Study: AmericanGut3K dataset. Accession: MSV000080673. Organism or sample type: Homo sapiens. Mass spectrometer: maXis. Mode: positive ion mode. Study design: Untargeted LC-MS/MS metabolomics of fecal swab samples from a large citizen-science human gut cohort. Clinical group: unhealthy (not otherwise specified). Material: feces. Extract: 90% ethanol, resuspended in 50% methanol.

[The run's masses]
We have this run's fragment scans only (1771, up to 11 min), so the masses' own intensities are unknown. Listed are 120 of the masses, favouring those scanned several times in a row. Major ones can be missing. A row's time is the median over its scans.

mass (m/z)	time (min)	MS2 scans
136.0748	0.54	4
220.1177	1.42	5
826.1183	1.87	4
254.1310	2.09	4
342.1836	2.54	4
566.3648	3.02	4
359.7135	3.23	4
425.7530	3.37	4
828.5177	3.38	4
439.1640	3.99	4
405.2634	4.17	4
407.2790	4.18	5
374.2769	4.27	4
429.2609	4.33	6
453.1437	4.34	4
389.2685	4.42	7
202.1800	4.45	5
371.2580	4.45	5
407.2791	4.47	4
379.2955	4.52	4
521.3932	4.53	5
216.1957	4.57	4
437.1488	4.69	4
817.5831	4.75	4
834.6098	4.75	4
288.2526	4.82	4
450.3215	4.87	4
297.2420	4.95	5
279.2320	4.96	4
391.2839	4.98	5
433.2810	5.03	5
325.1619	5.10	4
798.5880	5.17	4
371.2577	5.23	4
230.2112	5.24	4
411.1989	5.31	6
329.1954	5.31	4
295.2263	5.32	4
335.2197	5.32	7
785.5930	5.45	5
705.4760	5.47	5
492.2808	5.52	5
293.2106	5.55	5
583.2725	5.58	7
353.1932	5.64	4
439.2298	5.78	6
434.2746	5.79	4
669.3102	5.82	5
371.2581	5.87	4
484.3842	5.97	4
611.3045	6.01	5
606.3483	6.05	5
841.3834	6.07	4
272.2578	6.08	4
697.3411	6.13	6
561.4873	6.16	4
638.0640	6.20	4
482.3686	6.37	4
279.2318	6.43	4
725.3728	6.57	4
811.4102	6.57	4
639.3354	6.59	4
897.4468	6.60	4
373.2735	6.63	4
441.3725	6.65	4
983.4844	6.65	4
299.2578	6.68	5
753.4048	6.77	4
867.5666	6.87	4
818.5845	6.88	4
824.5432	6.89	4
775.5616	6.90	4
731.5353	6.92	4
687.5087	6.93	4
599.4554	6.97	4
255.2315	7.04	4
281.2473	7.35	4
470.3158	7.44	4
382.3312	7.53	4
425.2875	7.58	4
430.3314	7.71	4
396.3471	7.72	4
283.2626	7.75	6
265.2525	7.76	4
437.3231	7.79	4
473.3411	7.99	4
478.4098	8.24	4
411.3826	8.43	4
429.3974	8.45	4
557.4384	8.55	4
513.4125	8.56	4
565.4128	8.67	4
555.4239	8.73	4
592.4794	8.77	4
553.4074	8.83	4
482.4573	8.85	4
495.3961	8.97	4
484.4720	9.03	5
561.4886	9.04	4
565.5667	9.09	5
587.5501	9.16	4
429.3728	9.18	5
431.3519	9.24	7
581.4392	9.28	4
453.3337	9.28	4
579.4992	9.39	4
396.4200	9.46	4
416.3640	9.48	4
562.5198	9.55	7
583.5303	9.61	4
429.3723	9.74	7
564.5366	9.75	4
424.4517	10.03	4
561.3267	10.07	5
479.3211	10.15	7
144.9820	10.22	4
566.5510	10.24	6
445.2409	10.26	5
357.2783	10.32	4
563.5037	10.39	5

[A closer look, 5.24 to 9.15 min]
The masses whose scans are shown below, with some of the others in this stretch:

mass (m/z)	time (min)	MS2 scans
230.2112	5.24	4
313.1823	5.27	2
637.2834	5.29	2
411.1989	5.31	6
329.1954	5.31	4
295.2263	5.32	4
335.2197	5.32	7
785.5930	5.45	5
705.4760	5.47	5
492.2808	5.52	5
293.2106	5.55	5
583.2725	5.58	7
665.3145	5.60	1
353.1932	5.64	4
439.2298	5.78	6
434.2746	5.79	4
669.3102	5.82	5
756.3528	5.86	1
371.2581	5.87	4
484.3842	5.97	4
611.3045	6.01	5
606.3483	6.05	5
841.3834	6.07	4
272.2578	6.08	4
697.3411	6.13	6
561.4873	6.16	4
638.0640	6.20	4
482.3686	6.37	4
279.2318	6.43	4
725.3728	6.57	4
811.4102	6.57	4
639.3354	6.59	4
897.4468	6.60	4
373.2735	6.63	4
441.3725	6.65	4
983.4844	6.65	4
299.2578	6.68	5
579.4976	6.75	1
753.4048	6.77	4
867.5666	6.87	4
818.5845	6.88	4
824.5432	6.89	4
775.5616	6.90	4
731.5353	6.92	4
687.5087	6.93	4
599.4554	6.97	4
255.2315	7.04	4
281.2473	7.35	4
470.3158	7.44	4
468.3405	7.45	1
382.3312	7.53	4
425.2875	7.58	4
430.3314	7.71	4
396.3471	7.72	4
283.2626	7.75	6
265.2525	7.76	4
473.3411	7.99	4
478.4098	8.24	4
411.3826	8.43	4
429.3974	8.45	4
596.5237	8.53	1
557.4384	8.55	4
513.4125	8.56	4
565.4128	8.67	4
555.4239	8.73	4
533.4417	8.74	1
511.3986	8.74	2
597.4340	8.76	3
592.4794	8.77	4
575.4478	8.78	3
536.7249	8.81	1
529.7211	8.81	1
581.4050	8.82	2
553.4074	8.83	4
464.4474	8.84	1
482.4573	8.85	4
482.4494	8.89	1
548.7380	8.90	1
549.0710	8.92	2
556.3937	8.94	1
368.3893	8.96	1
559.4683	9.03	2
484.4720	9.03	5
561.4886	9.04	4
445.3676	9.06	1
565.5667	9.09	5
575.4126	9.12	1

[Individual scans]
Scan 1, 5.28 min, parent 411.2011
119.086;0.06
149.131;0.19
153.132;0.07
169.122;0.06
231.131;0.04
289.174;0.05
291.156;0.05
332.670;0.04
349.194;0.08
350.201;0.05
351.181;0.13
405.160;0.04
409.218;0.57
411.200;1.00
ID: Small ions: 169.122 C10H17O2+, 119.086 C9H11+.

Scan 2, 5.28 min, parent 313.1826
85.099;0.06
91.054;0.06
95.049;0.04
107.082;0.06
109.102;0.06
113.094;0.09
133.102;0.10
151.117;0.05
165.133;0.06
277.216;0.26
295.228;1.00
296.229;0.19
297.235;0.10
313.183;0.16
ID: Best ion formula, uncertain: C17H29O3S+. A better scan would help confirm this. Much of the strong signal is not assigned to this ion.

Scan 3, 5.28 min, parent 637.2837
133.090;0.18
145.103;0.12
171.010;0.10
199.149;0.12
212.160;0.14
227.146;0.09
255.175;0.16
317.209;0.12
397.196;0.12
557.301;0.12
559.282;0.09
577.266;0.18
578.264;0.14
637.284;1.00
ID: Best ion formula, uncertain: C30H46NaO13+. A better scan would help confirm this.

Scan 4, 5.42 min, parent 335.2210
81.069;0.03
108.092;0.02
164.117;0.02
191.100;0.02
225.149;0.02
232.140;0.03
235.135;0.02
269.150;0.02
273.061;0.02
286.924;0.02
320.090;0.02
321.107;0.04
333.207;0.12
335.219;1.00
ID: Best ion formula, uncertain: C20H31O4+.

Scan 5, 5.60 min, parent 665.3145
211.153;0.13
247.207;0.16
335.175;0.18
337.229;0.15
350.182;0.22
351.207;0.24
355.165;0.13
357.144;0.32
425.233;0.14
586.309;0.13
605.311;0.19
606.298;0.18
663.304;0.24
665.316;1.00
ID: Ion C37H42FN8OS+; neutral C37H41FN8OS, RDBE 21; structure open.
Peaks: 665.316 C37H42FN8OS+ (precursor) | 606.298 C35H40N7OS+ | 605.311 C35H38FN8O+ | 425.233 C27H29N4O+ | 357.144 C20H17N6O+ | 350.182 C19H27FN2OS+• | 211.153 C8H17N7+•

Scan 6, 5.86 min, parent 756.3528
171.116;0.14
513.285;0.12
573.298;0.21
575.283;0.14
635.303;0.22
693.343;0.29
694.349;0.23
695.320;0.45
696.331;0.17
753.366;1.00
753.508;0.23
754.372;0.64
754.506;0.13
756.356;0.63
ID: Losses from the precursor: C2H4O2 to 696.331. Small ions: 171.116 C13H15+.

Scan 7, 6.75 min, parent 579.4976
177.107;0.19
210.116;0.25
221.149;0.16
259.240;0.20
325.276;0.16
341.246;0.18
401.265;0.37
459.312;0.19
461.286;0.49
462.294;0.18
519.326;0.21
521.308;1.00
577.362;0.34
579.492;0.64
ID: Not annotated.

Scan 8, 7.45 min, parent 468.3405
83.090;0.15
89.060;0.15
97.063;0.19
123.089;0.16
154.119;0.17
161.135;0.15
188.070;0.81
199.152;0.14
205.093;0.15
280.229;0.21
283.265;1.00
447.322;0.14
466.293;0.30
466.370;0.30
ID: Unassigned.

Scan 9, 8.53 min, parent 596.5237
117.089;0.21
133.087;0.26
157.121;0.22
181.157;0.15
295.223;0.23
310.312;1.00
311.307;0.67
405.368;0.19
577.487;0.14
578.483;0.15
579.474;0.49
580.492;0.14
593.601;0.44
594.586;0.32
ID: Best ion formula, uncertain: C36H70NO5+. Much of the strong signal is not assigned to this ion.

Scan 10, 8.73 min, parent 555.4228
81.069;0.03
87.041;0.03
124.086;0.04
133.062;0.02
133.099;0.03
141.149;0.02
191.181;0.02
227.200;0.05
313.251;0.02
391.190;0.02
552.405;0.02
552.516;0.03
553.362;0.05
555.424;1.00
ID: The ion is C30H60NaO7+. A better scan would help confirm this.

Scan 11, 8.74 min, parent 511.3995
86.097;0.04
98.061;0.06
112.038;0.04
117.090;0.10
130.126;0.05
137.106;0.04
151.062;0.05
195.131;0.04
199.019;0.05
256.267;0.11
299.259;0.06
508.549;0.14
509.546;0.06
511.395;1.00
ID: Small ions: 112.038 C5H6NO2+.

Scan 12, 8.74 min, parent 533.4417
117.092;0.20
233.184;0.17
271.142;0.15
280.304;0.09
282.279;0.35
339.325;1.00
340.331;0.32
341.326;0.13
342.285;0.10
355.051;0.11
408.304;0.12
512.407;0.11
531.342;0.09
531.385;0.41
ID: The ion is C30H61O7+. A better scan would help confirm this.

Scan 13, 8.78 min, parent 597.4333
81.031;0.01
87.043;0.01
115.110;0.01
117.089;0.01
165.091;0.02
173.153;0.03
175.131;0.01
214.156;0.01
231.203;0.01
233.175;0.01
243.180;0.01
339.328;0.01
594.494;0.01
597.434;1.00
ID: The ion is C32H62NaO8+. This ion alone may not settle the call. (p = 0.92).
Peaks: 597.434 C32H62NaO8+ (precursor) | 173.153 C10H21O2+ | 165.091 C10H13O2+ | 87.043 C4H7O2+ | 81.031 C3H6NaO+

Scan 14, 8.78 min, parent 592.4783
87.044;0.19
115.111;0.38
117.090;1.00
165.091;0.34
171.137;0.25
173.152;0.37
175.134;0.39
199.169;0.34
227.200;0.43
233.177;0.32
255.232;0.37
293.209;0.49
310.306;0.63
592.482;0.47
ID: Best ion formula, uncertain: C32H66NO8+. A better scan would help confirm this. (p = 0.78).
Peaks: 592.482 C32H66NO8+ (precursor) | 293.209 C18H29O3+ | 255.232 C16H31O2+ | 233.177 C15H23NO+• | 227.200 C14H27O2+ | 199.169 C12H23O2+ | 173.152 C10H21O2+ | 171.137 C10H19O2+ | 165.091 C10H13O2+ | 117.090 C6H13O2+ | 115.111 C7H15O+ | 87.044 C4H7O2+

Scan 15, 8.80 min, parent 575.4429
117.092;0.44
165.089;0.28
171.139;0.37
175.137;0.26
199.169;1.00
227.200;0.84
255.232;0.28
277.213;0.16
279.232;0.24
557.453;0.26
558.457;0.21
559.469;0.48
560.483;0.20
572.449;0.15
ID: Unassigned.

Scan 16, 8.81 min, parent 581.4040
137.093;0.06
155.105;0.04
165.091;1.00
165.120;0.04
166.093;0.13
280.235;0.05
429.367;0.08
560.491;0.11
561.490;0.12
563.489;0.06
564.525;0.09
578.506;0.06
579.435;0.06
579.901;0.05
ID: Best ion formula, uncertain: C33H57O8+. (p = 0.68).
Peaks: 165.091 C10H13O2+

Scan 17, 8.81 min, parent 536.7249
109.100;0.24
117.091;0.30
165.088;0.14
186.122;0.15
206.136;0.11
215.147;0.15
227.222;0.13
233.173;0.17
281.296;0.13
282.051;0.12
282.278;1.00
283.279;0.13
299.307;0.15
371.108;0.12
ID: Small ions: 117.091 C6H13O2+, 109.100 C8H13+.

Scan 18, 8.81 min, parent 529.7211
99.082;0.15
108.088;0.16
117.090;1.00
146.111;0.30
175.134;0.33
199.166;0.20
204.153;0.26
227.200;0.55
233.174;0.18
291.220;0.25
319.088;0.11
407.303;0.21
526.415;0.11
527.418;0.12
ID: Unknown.

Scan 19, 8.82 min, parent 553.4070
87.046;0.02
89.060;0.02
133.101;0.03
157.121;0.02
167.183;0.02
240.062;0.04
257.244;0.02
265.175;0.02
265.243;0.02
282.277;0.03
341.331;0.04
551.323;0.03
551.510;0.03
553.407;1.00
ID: The ion is C30H58NaO7+. This ion alone may not settle the call.

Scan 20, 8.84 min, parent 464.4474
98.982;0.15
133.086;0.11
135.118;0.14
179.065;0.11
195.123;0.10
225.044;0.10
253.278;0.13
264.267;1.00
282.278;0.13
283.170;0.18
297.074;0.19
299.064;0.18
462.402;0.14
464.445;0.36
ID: Best ion formula, uncertain: C30H58NO2+.

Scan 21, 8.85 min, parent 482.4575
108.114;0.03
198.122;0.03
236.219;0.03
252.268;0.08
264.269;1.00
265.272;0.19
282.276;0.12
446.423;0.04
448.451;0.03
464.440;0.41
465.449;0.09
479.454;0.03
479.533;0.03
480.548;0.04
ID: Best ion formula, uncertain: C30H60NO3+. This ion alone may not settle the call. (p = 0.58).
Peaks: 264.269 C18H34N+ | 252.268 C17H34N+

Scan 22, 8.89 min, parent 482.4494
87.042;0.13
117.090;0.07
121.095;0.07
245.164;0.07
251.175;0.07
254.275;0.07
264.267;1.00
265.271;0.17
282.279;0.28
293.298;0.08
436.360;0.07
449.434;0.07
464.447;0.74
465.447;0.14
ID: Not annotated.

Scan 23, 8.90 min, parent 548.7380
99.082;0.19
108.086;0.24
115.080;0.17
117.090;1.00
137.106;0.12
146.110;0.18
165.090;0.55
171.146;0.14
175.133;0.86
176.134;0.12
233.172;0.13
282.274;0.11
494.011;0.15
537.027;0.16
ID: Small ions: 137.106 C8H13N2+.

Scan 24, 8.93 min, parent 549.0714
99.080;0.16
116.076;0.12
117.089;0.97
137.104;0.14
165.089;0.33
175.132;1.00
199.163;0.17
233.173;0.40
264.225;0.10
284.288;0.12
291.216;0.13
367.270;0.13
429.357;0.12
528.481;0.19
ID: Not annotated.

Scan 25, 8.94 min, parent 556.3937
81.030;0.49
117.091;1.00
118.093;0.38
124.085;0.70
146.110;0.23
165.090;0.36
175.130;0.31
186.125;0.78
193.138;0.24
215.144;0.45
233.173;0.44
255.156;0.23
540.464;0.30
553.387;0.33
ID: Small ions: 117.091 C6H13O2+.

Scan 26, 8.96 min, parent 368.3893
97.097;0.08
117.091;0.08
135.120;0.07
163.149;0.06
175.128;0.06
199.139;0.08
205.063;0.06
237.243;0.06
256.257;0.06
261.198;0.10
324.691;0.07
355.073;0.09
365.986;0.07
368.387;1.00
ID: Best ion formula, uncertain: C24H50NO+. A better scan would help confirm this.

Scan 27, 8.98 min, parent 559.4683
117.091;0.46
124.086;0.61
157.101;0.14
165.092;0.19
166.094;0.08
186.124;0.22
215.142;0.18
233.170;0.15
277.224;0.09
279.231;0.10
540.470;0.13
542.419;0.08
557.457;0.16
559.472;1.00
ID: Small ions: 157.101 C12H13+, 124.086 C6H10N3+, 117.091 C6H13O2+.

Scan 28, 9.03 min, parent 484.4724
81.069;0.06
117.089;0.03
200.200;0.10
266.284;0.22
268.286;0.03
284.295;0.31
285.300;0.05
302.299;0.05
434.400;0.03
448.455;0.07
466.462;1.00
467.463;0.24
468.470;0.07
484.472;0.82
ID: Ion C30H62NO3+, likely [M+H]+ of C30H61NO3; structure open. A better scan would help confirm this. (p = 0.87).
Peaks: 484.472 C30H62NO3+ (precursor) | 466.462 C30H60NO2+ | 284.295 C18H38NO+ | 266.284 C18H36N+ | 200.200 C12H26NO+ | 81.069 C6H9+

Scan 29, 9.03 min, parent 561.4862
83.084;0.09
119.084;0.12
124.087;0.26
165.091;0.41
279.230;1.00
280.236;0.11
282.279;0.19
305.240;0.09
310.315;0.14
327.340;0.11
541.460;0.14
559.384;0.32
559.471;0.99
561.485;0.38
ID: Best ion formula, uncertain: C36H65O4+.

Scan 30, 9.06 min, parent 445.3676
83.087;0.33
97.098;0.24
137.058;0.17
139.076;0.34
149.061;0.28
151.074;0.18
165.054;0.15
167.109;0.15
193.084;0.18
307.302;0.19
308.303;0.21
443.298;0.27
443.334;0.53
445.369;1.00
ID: Small ions: 139.076 C8H11O2+.

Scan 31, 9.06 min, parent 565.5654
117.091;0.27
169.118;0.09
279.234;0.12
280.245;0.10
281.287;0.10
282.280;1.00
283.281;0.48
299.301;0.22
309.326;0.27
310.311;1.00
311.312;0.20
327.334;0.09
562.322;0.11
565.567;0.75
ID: Best ion formula, uncertain: C36H73N2O2+.

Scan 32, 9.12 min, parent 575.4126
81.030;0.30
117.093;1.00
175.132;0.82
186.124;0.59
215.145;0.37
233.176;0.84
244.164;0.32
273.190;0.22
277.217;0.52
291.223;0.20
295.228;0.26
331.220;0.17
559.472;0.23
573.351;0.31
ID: No confident match or formula.

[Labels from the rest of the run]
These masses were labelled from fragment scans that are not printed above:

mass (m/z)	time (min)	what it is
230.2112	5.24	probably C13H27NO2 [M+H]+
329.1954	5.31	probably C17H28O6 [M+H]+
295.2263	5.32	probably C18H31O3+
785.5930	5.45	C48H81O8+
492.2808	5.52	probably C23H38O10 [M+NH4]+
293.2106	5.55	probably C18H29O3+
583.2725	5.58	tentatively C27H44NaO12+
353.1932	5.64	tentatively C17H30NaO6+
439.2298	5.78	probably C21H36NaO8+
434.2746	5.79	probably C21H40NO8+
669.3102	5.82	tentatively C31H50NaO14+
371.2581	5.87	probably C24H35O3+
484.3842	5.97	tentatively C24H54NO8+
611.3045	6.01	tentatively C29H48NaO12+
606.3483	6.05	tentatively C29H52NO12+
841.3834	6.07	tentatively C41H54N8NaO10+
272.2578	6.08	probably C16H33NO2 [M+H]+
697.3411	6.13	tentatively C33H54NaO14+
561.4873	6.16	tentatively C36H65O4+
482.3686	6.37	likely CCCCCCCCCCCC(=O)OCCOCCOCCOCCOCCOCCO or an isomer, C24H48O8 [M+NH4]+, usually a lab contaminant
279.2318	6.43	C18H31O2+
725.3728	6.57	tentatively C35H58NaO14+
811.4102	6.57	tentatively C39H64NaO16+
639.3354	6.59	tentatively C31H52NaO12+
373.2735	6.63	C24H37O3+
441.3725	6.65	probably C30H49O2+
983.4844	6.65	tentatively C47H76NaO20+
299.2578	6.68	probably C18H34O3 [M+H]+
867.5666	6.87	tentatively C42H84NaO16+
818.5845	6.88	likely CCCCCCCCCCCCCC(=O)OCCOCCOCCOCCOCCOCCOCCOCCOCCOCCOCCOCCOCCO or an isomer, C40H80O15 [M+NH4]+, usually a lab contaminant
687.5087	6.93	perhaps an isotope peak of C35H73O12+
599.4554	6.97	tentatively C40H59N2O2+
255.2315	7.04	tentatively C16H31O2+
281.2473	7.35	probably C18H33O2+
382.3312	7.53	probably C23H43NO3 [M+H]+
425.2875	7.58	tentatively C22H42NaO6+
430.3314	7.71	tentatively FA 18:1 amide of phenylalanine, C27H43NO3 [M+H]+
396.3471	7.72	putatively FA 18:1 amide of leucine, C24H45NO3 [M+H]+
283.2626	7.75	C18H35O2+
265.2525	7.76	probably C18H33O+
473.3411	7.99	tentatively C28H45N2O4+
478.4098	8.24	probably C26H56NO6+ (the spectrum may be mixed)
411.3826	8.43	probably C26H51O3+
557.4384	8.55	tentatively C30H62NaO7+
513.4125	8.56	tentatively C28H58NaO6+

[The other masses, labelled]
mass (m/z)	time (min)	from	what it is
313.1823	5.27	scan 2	tentatively C17H29O3S+ (the spectrum may be mixed)
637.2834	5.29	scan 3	tentatively C30H46NaO13+
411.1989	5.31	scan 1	unlabelled
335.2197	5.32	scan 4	tentatively C20H31O4+
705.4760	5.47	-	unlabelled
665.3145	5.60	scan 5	C37H42FN8OS+
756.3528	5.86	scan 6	unlabelled
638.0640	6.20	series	likely a PEG-type polymer or detergent, in a series with steps of C2H4O
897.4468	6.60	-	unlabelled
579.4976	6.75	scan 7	unlabelled
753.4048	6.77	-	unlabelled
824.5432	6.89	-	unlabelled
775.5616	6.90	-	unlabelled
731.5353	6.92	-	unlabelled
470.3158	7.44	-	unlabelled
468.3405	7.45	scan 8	unlabelled
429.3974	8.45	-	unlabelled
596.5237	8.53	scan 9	tentatively C36H70NO5+ (the spectrum may be mixed)
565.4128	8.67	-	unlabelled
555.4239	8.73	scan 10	probably C30H60NaO7+
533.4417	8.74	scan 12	probably C30H61O7+
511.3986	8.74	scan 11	unlabelled
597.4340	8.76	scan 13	probably C32H62NaO8+
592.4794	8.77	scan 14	tentatively C32H66NO8+
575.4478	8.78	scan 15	unlabelled
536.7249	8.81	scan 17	unlabelled
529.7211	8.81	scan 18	unlabelled
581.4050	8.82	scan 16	tentatively C33H57O8+
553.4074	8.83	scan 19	probably C30H58NaO7+
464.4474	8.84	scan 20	tentatively C30H58NO2+
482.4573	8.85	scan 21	tentatively C30H60NO3+
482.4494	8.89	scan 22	unlabelled
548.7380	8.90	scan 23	unlabelled
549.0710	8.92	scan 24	unlabelled
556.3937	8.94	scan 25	unlabelled
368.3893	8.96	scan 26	tentatively C24H50NO+
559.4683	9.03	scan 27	unlabelled
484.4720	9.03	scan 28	probably C30H61NO3 [M+H]+
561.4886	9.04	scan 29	tentatively C36H65O4+
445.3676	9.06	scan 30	unlabelled
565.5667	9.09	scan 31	tentatively C36H73N2O2+
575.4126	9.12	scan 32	unlabelled